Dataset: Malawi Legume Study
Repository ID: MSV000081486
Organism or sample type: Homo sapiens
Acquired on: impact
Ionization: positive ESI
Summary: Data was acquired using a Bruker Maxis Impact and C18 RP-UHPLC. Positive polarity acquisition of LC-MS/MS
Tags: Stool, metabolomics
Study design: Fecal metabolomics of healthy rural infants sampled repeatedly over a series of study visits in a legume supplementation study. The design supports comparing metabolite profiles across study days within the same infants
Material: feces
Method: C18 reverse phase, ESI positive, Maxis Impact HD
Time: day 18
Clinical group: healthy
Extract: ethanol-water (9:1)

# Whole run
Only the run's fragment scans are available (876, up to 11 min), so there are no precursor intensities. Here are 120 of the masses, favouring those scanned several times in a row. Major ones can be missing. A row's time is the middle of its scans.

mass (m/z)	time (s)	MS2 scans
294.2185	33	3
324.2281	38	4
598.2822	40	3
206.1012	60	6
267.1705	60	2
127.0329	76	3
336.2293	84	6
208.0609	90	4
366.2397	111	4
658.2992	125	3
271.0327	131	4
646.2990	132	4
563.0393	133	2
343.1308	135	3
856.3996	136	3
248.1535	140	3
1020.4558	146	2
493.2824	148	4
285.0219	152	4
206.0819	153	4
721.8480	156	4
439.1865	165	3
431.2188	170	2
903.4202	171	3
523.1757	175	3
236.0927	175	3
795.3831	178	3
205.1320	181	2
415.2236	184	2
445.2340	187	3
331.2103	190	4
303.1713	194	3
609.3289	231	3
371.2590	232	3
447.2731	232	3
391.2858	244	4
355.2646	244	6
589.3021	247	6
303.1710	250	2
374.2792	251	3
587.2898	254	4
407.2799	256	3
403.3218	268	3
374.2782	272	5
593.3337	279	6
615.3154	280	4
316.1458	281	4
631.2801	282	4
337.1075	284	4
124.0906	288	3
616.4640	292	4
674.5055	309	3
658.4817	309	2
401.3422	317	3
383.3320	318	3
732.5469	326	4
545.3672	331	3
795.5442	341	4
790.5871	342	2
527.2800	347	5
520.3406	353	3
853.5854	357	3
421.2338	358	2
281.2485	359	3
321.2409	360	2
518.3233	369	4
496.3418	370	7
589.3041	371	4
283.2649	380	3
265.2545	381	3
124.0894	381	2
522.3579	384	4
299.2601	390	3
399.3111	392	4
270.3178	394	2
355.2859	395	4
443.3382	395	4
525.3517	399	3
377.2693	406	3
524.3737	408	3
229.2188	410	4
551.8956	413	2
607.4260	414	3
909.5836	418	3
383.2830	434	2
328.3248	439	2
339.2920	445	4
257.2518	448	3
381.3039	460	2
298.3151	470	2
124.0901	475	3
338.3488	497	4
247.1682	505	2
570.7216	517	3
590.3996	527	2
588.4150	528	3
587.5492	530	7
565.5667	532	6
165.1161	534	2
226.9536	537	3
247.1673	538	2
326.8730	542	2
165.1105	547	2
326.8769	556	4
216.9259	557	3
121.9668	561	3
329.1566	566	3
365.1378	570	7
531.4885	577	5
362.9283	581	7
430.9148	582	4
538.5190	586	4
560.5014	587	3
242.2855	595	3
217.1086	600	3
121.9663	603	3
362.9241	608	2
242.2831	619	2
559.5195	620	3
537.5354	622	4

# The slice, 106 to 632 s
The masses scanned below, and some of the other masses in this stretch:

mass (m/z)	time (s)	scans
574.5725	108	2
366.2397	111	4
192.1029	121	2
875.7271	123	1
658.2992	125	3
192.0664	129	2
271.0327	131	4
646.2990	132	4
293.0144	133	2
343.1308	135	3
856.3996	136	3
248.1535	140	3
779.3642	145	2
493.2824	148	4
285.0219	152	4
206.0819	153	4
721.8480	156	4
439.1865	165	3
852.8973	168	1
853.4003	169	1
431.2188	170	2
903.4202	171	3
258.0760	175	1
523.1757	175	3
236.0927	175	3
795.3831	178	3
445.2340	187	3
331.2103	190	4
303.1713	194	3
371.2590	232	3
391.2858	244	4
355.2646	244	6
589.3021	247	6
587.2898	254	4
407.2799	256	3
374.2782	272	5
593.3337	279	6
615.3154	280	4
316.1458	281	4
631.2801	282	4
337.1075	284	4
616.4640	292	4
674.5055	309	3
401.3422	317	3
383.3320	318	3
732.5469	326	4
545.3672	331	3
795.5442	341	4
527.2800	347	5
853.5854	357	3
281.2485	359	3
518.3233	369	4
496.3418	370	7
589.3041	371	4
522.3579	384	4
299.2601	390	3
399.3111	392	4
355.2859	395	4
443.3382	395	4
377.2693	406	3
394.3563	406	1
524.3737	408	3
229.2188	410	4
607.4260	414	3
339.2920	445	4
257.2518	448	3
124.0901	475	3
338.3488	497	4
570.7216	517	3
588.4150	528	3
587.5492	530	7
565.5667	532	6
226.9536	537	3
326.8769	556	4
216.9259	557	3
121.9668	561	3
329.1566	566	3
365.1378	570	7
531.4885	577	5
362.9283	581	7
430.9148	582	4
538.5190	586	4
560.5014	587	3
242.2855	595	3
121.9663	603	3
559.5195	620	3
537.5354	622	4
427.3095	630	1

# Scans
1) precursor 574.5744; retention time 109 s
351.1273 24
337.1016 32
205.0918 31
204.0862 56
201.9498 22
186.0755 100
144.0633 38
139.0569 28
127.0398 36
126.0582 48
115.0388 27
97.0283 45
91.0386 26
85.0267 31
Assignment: Small ions: 115.0388 C5H7O3+, 91.0386 C3H7O3+. Formula: undetermined. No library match.

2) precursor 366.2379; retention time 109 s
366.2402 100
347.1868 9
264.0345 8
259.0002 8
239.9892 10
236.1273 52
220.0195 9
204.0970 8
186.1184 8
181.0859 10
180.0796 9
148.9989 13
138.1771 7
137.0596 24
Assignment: The ion is C19H32N3O4+. This scan alone may not settle the call.

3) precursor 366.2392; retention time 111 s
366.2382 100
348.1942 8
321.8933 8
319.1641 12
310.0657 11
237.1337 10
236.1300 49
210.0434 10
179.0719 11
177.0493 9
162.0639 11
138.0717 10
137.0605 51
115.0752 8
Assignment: Ion formula probably C19H32N3O4+. (p = 0.66).
Assigned peaks: 366.2382: C19H32N3O4+ (precursor); 236.1300: C13H18NO3+; 137.0605: C8H9O2+; 115.0752: C6H11O2+

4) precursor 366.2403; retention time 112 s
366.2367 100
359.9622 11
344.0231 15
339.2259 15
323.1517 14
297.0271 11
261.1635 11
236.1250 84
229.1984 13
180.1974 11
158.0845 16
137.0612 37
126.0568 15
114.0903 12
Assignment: The ion is C19H32N3O4+. This scan alone may not settle the call.

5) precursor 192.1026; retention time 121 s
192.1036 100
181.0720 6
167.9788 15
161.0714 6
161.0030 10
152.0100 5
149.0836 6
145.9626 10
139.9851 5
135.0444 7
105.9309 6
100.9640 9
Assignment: The ion is C11H14NO2+. This scan alone may not settle the call.

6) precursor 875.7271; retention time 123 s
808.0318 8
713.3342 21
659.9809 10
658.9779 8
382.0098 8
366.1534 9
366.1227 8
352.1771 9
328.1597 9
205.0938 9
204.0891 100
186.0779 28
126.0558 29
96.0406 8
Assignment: Small ions: 126.0558 C6H8NO2+. Formula: undetermined. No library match.

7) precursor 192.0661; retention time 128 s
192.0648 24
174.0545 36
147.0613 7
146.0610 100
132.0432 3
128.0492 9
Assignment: [M+H]+ of C10H9NO3, probably (2-oxo-2,3-dihydro-1H-indol-3-yl)acetic acid, O=C(O)CC1C(O)=Nc2ccccc21. (p = 0.78). Likely class: Indoles and derivatives.
Assigned peaks: 192.0648: C10H10NO3+ (precursor); 174.0545: C10H8NO2+; 146.0610: C9H8NO+; 128.0492: C9H6N+
Ranked candidates for C10H9NO3 [M+H]+: (2-oxo-2,3-dihydro-1H-indol-3-yl)acetic acid, O=C(O)CC1C(O)=Nc2ccccc21: 0.78; 4-hydroxy-1,2-dihydroquinoline-2-carboxylic acid, O=C(O)C1C=C(O)c2ccccc2N1: 0.03; other: 0.19

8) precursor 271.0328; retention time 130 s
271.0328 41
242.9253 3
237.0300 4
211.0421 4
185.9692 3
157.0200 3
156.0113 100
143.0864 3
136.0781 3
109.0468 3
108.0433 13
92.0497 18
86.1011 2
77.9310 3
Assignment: [M+H]+ of C9H10N4O2S2, probably sulfamethizole, Cc1nnc(NS(=O)(=O)c2ccc(N)cc2)s1. (p = 0.89). Likely class: Benzene and substituted derivatives.
Assigned peaks: 271.0328: C9H11N4O2S2+ (precursor); 156.0113: C6H6NO2S+ (piece *S(=O)(=O)c1ccc(N)cc1); 92.0497: C6H6N+ (piece *c1ccc(N)cc1)
Ranked candidates for C9H10N4O2S2 [M+H]+: sulfamethizole, Cc1nnc(NS(=O)(=O)c2ccc(N)cc2)s1: 0.89; other: 0.11

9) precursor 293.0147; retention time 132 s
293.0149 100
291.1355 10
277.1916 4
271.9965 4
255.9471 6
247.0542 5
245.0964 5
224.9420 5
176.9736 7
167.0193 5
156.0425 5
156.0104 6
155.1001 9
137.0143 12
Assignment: Comes out with scan 8, and the two masses fit one molecule, C9H10N4O2S2, as [M+H]+ there and [M+Na]+ here. So this ion is probably C9H10N4NaO2S2+.

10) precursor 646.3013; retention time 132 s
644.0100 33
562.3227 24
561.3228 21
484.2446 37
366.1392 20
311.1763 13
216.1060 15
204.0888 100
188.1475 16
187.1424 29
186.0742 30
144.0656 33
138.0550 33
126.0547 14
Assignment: Mass differences fit C6H10O5 to 484.2446. Small ions: 144.0656 C6H10NO3+. Formula: undetermined. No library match.

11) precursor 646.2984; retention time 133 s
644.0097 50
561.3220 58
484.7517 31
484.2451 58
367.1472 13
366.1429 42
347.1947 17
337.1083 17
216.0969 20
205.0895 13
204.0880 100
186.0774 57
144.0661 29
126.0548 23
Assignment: Mass differences fit C6H10O5 to 484.2451. Small ions: 144.0661 C6H10NO3+. Formula: undetermined. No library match.

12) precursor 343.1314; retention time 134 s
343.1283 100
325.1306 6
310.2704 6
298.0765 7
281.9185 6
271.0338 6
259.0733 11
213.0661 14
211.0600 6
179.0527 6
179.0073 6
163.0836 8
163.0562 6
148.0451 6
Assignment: Ion formula probably C18H19N2O5+. This scan alone may not settle the call. (p = 0.71).
Assigned peaks: 343.1283: C18H19N2O5+ (precursor); 271.0338: C13H7N2O5+; 259.0733: C13H11N2O4+; 213.0661: C12H9N2O2+; 211.0600: C10H11O5+

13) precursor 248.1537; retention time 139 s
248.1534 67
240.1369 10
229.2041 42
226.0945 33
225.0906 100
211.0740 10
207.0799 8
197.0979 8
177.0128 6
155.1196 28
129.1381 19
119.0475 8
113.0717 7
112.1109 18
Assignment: Small ions: 129.1381 C7H17N2+, 113.0717 C5H9N2O+. Formula: undetermined. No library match.

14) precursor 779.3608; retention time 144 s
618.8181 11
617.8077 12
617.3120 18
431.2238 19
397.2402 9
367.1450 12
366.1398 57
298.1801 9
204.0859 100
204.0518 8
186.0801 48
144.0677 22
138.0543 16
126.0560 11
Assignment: Mass differences fit C6H10O5 to 617.3120. Small ions: 126.0560 C6H8NO2+. Formula: undetermined. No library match.

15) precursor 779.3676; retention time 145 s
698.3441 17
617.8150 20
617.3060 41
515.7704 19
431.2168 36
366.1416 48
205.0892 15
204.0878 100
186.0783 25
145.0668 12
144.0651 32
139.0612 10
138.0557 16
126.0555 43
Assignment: Small ions: 138.0557 C7H8NO2+. Formula: undetermined. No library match.

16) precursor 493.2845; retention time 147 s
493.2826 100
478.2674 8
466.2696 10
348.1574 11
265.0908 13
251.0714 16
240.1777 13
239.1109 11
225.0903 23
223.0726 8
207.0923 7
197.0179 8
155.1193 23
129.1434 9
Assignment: Ion formula probably C28H37N4O4+. This scan alone may not settle the call.

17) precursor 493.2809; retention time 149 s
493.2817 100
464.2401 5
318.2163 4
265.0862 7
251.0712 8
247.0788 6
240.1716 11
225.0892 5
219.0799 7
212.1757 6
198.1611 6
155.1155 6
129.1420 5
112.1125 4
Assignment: The ion is C28H37N4O4+. This scan alone may not settle the call. (p = 0.95).
Assigned peaks: 493.2817: C28H37N4O4+ (precursor); 318.2163: C18H28N3O2+; 265.0862: C17H13O3+; 251.0712: C16H11O3+; 240.1716: C12H22N3O2+; 219.0799: C16H11O+; 212.1757: C11H22N3O+; 198.1611: C10H20N3O+; 112.1125: C7H14N+

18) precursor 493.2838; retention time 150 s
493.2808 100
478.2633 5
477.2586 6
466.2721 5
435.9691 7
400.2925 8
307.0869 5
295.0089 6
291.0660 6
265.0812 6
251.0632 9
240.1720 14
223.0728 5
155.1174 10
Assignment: Ion C28H37N4O4+, likely [M+H]+ of C28H36N4O4; structure open. This scan alone may not settle the call. (p = 0.83).
Assigned peaks: 493.2808: C28H37N4O4+ (precursor); 466.2721: C27H36N3O4+; 291.0660: C18H11O4+; 223.0728: C10H11N2O4+; 155.1174: C8H15N2O+
Ranked candidates for C28H36N4O4 [M+H]+: O=C1C2c3cc(ccc3OC2c2ccc(O)cc2)C2CC(O)=NCCCN1CCCCNCCCN2: 0.34; O=C1CC2NCCCNCCCCN(CCCN1)C(=O)C1c3c(cccc32)OC1c1ccc(O)cc1: 0.10; O=C1CC2NCCCNCCCCN(CCCN1)C(=O)C=Cc1ccc(O)c(c1)Oc1ccc2cc1: 0.05; other: 0.51

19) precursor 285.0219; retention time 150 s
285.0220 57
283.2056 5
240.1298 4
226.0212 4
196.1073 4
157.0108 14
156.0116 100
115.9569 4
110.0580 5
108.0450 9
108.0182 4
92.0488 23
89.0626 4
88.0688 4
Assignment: [M+H]+ of C10H9ClN4O2S, probably Sulfachloropyridazine, Nc1ccc(S(=O)(=O)Nc2ccc(Cl)nn2)cc1. (p = 0.84). Likely class: Benzene and substituted derivatives.
Assigned peaks: 285.0220: C10H10ClN4O2S+ (precursor); 156.0116: C6H6NO2S+ (piece *S(=O)(=O)c1ccc(N)cc1); 108.0450: C6H6NO+; 92.0488: C6H6N+ (piece *c1ccc(N)cc1)
Ranked candidates for C10H9ClN4O2S [M+H]+: Sulfachloropyridazine, Nc1ccc(S(=O)(=O)Nc2ccc(Cl)nn2)cc1: 0.84; Sulfaclozine, Nc1ccc(S(=O)(=O)Nc2cncc(Cl)n2)cc1: 0.04; other: 0.12

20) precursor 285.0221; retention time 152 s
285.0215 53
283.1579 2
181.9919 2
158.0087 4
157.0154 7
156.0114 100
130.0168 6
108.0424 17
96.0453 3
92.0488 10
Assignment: [M+H]+ of C10H9ClN4O2S, probably Sulfachloropyridazine, Nc1ccc(S(=O)(=O)Nc2ccc(Cl)nn2)cc1. (p = 0.88).
Assigned peaks: 285.0215: C10H10ClN4O2S+ (precursor); 156.0114: C6H6NO2S+ (piece *S(=O)(=O)c1ccc(N)cc1); 130.0168: C4H5ClN3+ (piece *Nc1ccc(Cl)nn1); 92.0488: C6H6N+ (piece *c1ccc(N)cc1)
Ranked candidates for C10H9ClN4O2S [M+H]+: Sulfachloropyridazine, Nc1ccc(S(=O)(=O)Nc2ccc(Cl)nn2)cc1: 0.88; Sulfaclozine, Nc1ccc(S(=O)(=O)Nc2cncc(Cl)n2)cc1: 0.04; other: 0.08

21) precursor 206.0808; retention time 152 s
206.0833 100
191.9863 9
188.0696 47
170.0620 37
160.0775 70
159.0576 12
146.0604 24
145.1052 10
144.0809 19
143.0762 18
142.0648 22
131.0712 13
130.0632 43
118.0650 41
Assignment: Mass differences fit H2O to 188.0696, C2H4O2 to 146.0604, CH2O2 + H2O to 142.0648. Small ions: 144.0809 C10H10N+, 142.0648 C10H8N+, 118.0650 C8H8N+. Formula: undetermined. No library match.

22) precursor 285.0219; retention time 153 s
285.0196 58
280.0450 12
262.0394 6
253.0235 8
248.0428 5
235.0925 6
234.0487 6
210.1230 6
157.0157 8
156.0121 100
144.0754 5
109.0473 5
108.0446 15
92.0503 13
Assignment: Tentatively Sulfachloropyridazine, Nc1ccc(S(=O)(=O)Nc2ccc(Cl)nn2)cc1 (C10H9ClN4O2S, [M+H]+). (p = 0.56).
Assigned peaks: 285.0196: C10H10ClN4O2S+ (precursor); 156.0121: C6H6NO2S+; 108.0446: C6H6NO+; 92.0503: C6H6N+
Ranked candidates for C10H9ClN4O2S [M+H]+: Sulfachloropyridazine, Nc1ccc(S(=O)(=O)Nc2ccc(Cl)nn2)cc1: 0.56; Sulfaclozine, Nc1ccc(S(=O)(=O)Nc2cncc(Cl)n2)cc1: 0.26; other: 0.18

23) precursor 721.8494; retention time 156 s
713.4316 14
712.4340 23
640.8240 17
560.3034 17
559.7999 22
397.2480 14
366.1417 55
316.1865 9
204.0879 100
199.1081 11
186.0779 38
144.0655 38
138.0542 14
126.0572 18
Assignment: Mass differences fit C6H10O5 to 559.7999. Small ions: 144.0655 C6H10NO3+. Formula: undetermined. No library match.

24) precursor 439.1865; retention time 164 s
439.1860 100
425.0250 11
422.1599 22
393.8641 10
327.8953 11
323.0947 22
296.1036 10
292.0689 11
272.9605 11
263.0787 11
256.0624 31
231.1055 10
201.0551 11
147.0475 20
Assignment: Ion formula probably C24H27N2O6+. This scan alone may not settle the call. (p = 0.74).
Assigned peaks: 439.1860: C24H27N2O6+ (precursor); 422.1599: C24H24NO6+; 256.0624: C14H10NO4+; 201.0551: C12H9O3+

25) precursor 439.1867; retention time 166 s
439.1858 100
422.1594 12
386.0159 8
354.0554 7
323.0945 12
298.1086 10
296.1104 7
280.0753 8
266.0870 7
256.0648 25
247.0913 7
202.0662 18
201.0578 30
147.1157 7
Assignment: Ion C24H27N2O6+, likely [M+H]+ of C24H26N2O6; structure open. This scan alone may not settle the call. (p = 0.70).
Assigned peaks: 439.1858: C24H27N2O6+ (precursor); 422.1594: C24H24NO6+; 298.1086: C17H16NO4+; 247.0913: C9H15N2O6+; 202.0662: C15H8N+; 147.1157: C11H15+

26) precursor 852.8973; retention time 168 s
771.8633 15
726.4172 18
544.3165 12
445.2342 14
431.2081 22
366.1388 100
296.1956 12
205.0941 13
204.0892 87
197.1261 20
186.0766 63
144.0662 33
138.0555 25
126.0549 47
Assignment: Small ions: 144.0662 C6H10NO3+. Formula: undetermined. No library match.

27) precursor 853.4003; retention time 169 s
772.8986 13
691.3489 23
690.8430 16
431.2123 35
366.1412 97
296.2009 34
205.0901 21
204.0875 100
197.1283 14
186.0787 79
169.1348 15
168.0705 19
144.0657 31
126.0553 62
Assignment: Mass differences fit C6H10O5 to 691.3489. Small ions: 169.1348 C9H17N2O+, 144.0657 C6H10NO3+. Formula: undetermined. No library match.

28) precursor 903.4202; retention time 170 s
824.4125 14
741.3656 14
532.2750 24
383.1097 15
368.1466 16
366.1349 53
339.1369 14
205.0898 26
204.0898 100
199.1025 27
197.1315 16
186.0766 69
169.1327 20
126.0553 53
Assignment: Ion formula probably C38H67N2O22+. (p = 0.58).
Assigned peaks: 741.3656: C32H57N2O17+; 532.2750: C25H42NO11+; 366.1349: C21H20NO5+; 339.1369: C24H19O2+; 197.1315: C15H17+; 186.0766: C8H12NO4+; 169.1327: C9H17N2O+; 126.0553: C6H8NO2+

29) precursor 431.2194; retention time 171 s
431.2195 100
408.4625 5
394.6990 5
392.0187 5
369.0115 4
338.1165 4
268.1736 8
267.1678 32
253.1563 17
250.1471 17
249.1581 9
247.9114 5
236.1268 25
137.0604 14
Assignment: Ion formula probably C23H31N2O6+. This scan alone may not settle the call. (p = 0.76).
Assigned peaks: 431.2195: C23H31N2O6+ (precursor); 253.1563: C13H21N2O3+; 249.1581: C14H21N2O2+; 236.1268: C13H18NO3+; 137.0604: C8H9O2+

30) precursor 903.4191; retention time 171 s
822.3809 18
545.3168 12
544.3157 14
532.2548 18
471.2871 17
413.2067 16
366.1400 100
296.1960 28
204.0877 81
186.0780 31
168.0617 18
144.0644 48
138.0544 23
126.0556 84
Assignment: Ion C38H67N2O22+, likely [M+H]+ of C38H66N2O22; structure open. (p = 0.74).
Assigned peaks: 822.3809: C37H60NO19+; 545.3168: C24H49O13+; 544.3157: C27H46NO10+; 413.2067: C23H29N2O5+; 366.1400: C14H24NO10+; 204.0877: C8H14NO5+; 144.0644: C6H10NO3+; 138.0544: C7H8NO2+; 126.0556: C6H8NO2+
Ranked candidates for C38H66N2O22 [M+H]+: COC(=O)CCCCCCCCOC1OC(CO)C(O)C(OC2OC(CO)C(O)C(OC3OC(CO)C(O)C(O)C3NC(C)=O)C2OC2OC(C)C(O)C(O)C2O)C1NC(C)=O: 0.22; COC(=O)CCCCCCCCOC1OC(CO)C(OC2OC(CO)C(O)C(OC3OC(CO)C(O)C(O)C3NC(C)=O)C2OC2OC(C)C(O)C(O)C2O)C(O)C1NC(C)=O: 0.21; other: 0.57

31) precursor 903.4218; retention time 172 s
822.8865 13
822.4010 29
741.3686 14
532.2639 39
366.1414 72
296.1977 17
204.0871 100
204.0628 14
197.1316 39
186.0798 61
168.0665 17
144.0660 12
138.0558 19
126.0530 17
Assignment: Ion formula probably C38H67N2O22+. (p = 0.56).
Assigned peaks: 822.4010: C34H64NO21+; 366.1414: C14H24NO10+; 204.0871: C8H14NO5+; 197.1316: C15H17+; 168.0665: C8H10NO3+; 144.0660: C6H10NO3+; 138.0558: C7H8NO2+
Ranked candidates for C38H66N2O22 [M+H]+: COC(=O)CCCCCCCCOC1OC(CO)C(O)C(OC2OC(CO)C(O)C(OC3OC(CO)C(O)C(O)C3NC(C)=O)C2OC2OC(C)C(O)C(O)C2O)C1NC(C)=O: 0.21; COC(=O)CCCCCCCCOC1OC(CO)C(OC2OC(CO)C(O)C(OC3OC(CO)C(O)C(O)C3NC(C)=O)C2OC2OC(C)C(O)C(O)C2O)C(O)C1NC(C)=O: 0.09; other: 0.70

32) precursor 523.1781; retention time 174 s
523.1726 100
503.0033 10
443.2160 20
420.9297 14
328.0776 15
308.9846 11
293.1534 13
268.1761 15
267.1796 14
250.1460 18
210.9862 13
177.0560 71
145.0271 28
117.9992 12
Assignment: Ion C24H31N2O9S+, likely [M+H]+ of C24H30N2O9S; structure open. (p = 0.85). Likely class: Cinnamic acids and derivatives. This scan alone may not settle the call.
Assigned peaks: 523.1726: C24H31N2O9S+ (precursor); 443.2160: C24H31N2O6+; 328.0776: C21H14NOS+; 250.1460: C11H24NO3S+; 177.0560: C10H9O3+
Ranked candidates for C24H30N2O9S [M+H]+: COc1cc(CCC(=O)NCCCCNC(=O)C=Cc2ccc(OS(=O)(=O)O)c(OC)c2)ccc1O (in silico): 0.15; other: 0.85

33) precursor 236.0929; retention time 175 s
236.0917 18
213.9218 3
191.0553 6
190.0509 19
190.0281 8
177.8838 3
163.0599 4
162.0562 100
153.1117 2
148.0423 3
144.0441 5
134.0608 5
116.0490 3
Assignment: Ion C12H14NO4+, likely [M+H]+ of C12H13NO4; structure open. This scan alone may not settle the call. (p = 0.90).
Assigned peaks: 236.0917: C12H14NO4+ (precursor); 190.0509: C10H8NO3+; 162.0562: C9H8NO2+; 144.0441: C9H6NO+; 134.0608: C8H8NO+

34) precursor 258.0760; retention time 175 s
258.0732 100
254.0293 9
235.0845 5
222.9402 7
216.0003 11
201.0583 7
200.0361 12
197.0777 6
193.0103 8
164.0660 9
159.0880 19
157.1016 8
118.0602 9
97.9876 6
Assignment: Appears at about the same time as scan 33, and together they fit one molecule, C12H13NO4, as [M+H]+ there and [M+Na]+ here. So this ion is probably C12H13NNaO4+.

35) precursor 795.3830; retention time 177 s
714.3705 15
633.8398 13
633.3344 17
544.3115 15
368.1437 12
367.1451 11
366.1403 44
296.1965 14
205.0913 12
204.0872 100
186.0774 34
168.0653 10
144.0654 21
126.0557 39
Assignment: Mass differences fit C6H10O5 to 633.3344. Small ions: 144.0654 C6H10NO3+, 126.0557 C6H8NO2+. Formula: undetermined. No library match.

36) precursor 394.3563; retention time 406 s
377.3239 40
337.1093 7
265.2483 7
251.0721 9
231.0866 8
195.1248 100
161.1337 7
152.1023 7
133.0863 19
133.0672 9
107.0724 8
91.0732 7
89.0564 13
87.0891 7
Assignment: Small ions: 161.1337 C12H17+. Formula: undetermined. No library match.

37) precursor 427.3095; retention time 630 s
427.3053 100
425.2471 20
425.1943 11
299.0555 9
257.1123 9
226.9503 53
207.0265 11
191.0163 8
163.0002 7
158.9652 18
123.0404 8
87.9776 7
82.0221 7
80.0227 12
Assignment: Formula: undetermined. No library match.

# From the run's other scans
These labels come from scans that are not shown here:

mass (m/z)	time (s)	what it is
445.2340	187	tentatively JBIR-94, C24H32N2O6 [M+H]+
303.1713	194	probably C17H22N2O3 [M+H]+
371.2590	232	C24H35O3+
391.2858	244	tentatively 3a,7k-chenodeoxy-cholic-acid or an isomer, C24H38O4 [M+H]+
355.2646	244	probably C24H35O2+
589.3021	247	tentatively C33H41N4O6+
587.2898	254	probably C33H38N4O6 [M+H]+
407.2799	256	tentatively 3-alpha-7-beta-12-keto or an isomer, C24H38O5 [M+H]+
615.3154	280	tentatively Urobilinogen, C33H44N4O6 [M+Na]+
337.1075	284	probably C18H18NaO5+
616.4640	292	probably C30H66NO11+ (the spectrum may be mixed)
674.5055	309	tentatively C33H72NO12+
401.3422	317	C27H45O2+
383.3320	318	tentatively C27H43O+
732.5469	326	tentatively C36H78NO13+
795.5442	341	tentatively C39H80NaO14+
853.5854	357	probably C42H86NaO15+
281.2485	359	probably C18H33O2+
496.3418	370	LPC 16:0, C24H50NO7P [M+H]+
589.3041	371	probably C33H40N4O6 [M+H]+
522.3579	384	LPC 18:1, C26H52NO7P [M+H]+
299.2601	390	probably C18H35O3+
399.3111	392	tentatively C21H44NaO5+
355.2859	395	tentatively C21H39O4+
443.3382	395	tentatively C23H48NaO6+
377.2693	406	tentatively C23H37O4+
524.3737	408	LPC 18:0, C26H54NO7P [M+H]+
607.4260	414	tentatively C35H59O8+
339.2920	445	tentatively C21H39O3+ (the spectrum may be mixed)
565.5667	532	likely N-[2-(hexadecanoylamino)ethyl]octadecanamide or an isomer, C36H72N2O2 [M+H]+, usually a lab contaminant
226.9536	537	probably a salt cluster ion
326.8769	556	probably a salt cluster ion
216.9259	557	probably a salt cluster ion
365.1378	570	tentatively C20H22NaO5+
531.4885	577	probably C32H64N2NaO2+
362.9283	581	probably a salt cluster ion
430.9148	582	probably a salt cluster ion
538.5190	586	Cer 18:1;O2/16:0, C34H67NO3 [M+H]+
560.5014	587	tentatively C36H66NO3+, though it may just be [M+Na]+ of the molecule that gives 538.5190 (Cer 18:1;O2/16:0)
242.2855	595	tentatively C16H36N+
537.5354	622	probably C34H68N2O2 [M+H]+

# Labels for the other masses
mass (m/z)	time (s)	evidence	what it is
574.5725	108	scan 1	unlabelled
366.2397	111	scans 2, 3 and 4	probably C19H32N3O4+
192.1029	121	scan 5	probably C11H14NO2+
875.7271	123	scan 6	unlabelled
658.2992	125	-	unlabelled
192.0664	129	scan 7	likely (2-oxo-2,3-dihydro-1H-indol-3-yl)acetic acid, C10H9NO3 [M+H]+
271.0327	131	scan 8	likely sulfamethizole, C9H10N4O2S2 [M+H]+, often an added standard
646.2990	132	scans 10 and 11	unlabelled
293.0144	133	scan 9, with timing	probably [M+Na]+ of the molecule that gives 271.0327 (likely sulfamethizole), often an added standard
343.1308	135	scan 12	tentatively C18H19N2O5+
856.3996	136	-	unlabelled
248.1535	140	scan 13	unlabelled
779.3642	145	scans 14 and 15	unlabelled
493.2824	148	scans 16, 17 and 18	probably C28H36N4O4 [M+H]+
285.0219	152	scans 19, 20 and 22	likely Sulfachloropyridazine, C10H9ClN4O2S [M+H]+, often an added standard
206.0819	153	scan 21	unlabelled
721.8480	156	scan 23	unlabelled
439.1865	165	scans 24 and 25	probably C24H26N2O6 [M+H]+
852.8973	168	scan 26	unlabelled
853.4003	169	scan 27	unlabelled
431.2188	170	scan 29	tentatively C23H31N2O6+
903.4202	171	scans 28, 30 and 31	probably C38H66N2O22 [M+H]+
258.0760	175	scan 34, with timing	probably [M+Na]+ of the molecule that gives 236.0927 (C12H13NO4)
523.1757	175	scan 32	probably C24H30N2O9S [M+H]+
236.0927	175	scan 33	probably C12H13NO4 [M+H]+
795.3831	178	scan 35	unlabelled
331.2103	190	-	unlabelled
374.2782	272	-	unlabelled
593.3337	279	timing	probably [M+H]+ of the molecule that gives 615.3154 (tentatively Urobilinogen)
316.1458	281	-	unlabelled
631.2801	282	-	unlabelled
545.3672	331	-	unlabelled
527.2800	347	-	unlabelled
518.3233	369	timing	probably [M+Na]+ of the molecule that gives 496.3418 (LPC 16:0)
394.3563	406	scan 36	unlabelled
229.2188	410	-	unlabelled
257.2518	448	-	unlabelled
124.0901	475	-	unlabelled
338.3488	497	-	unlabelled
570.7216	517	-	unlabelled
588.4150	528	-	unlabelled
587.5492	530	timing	probably [M+Na]+ of the molecule that gives 565.5667 (likely N-[2-(hexadecanoylamino)ethyl]octadecanamide or an isomer), usually a lab contaminant
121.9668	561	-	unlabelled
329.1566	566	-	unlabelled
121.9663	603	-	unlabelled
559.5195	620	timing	probably [M+Na]+ of the molecule that gives 537.5354 (C34H68N2O2)
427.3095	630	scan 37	unlabelled

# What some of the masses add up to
- At 131 s, 2 masses probably come from one molecule, likely sulfamethizole (C9H10N4O2S2), often an added standard: 271.0327 [M+H]+ and 293.0144 [M+Na]+.
- At 175 s, 2 masses probably come from one molecule, C12H13NO4: 236.0927 [M+H]+ and 258.0760 [M+Na]+.
- At 280 s, 2 masses probably come from one molecule, tentatively Urobilinogen (C33H44N4O6): 615.3154 [M+Na]+ and 593.3337 [M+H]+.
- At 370 s, 2 masses probably come from one molecule, LPC 16:0 (C24H50NO7P): 496.3418 [M+H]+ and 518.3233 [M+Na]+.
- At 532 s, 2 masses probably come from one molecule, likely N-[2-(hexadecanoylamino)ethyl]octadecanamide or an isomer (C36H72N2O2), usually a lab contaminant: 565.5667 [M+H]+ and 587.5492 [M+Na]+.
- At 622 s, 2 masses probably come from one molecule, C34H68N2O2: 537.5354 [M+H]+ and 559.5195 [M+Na]+.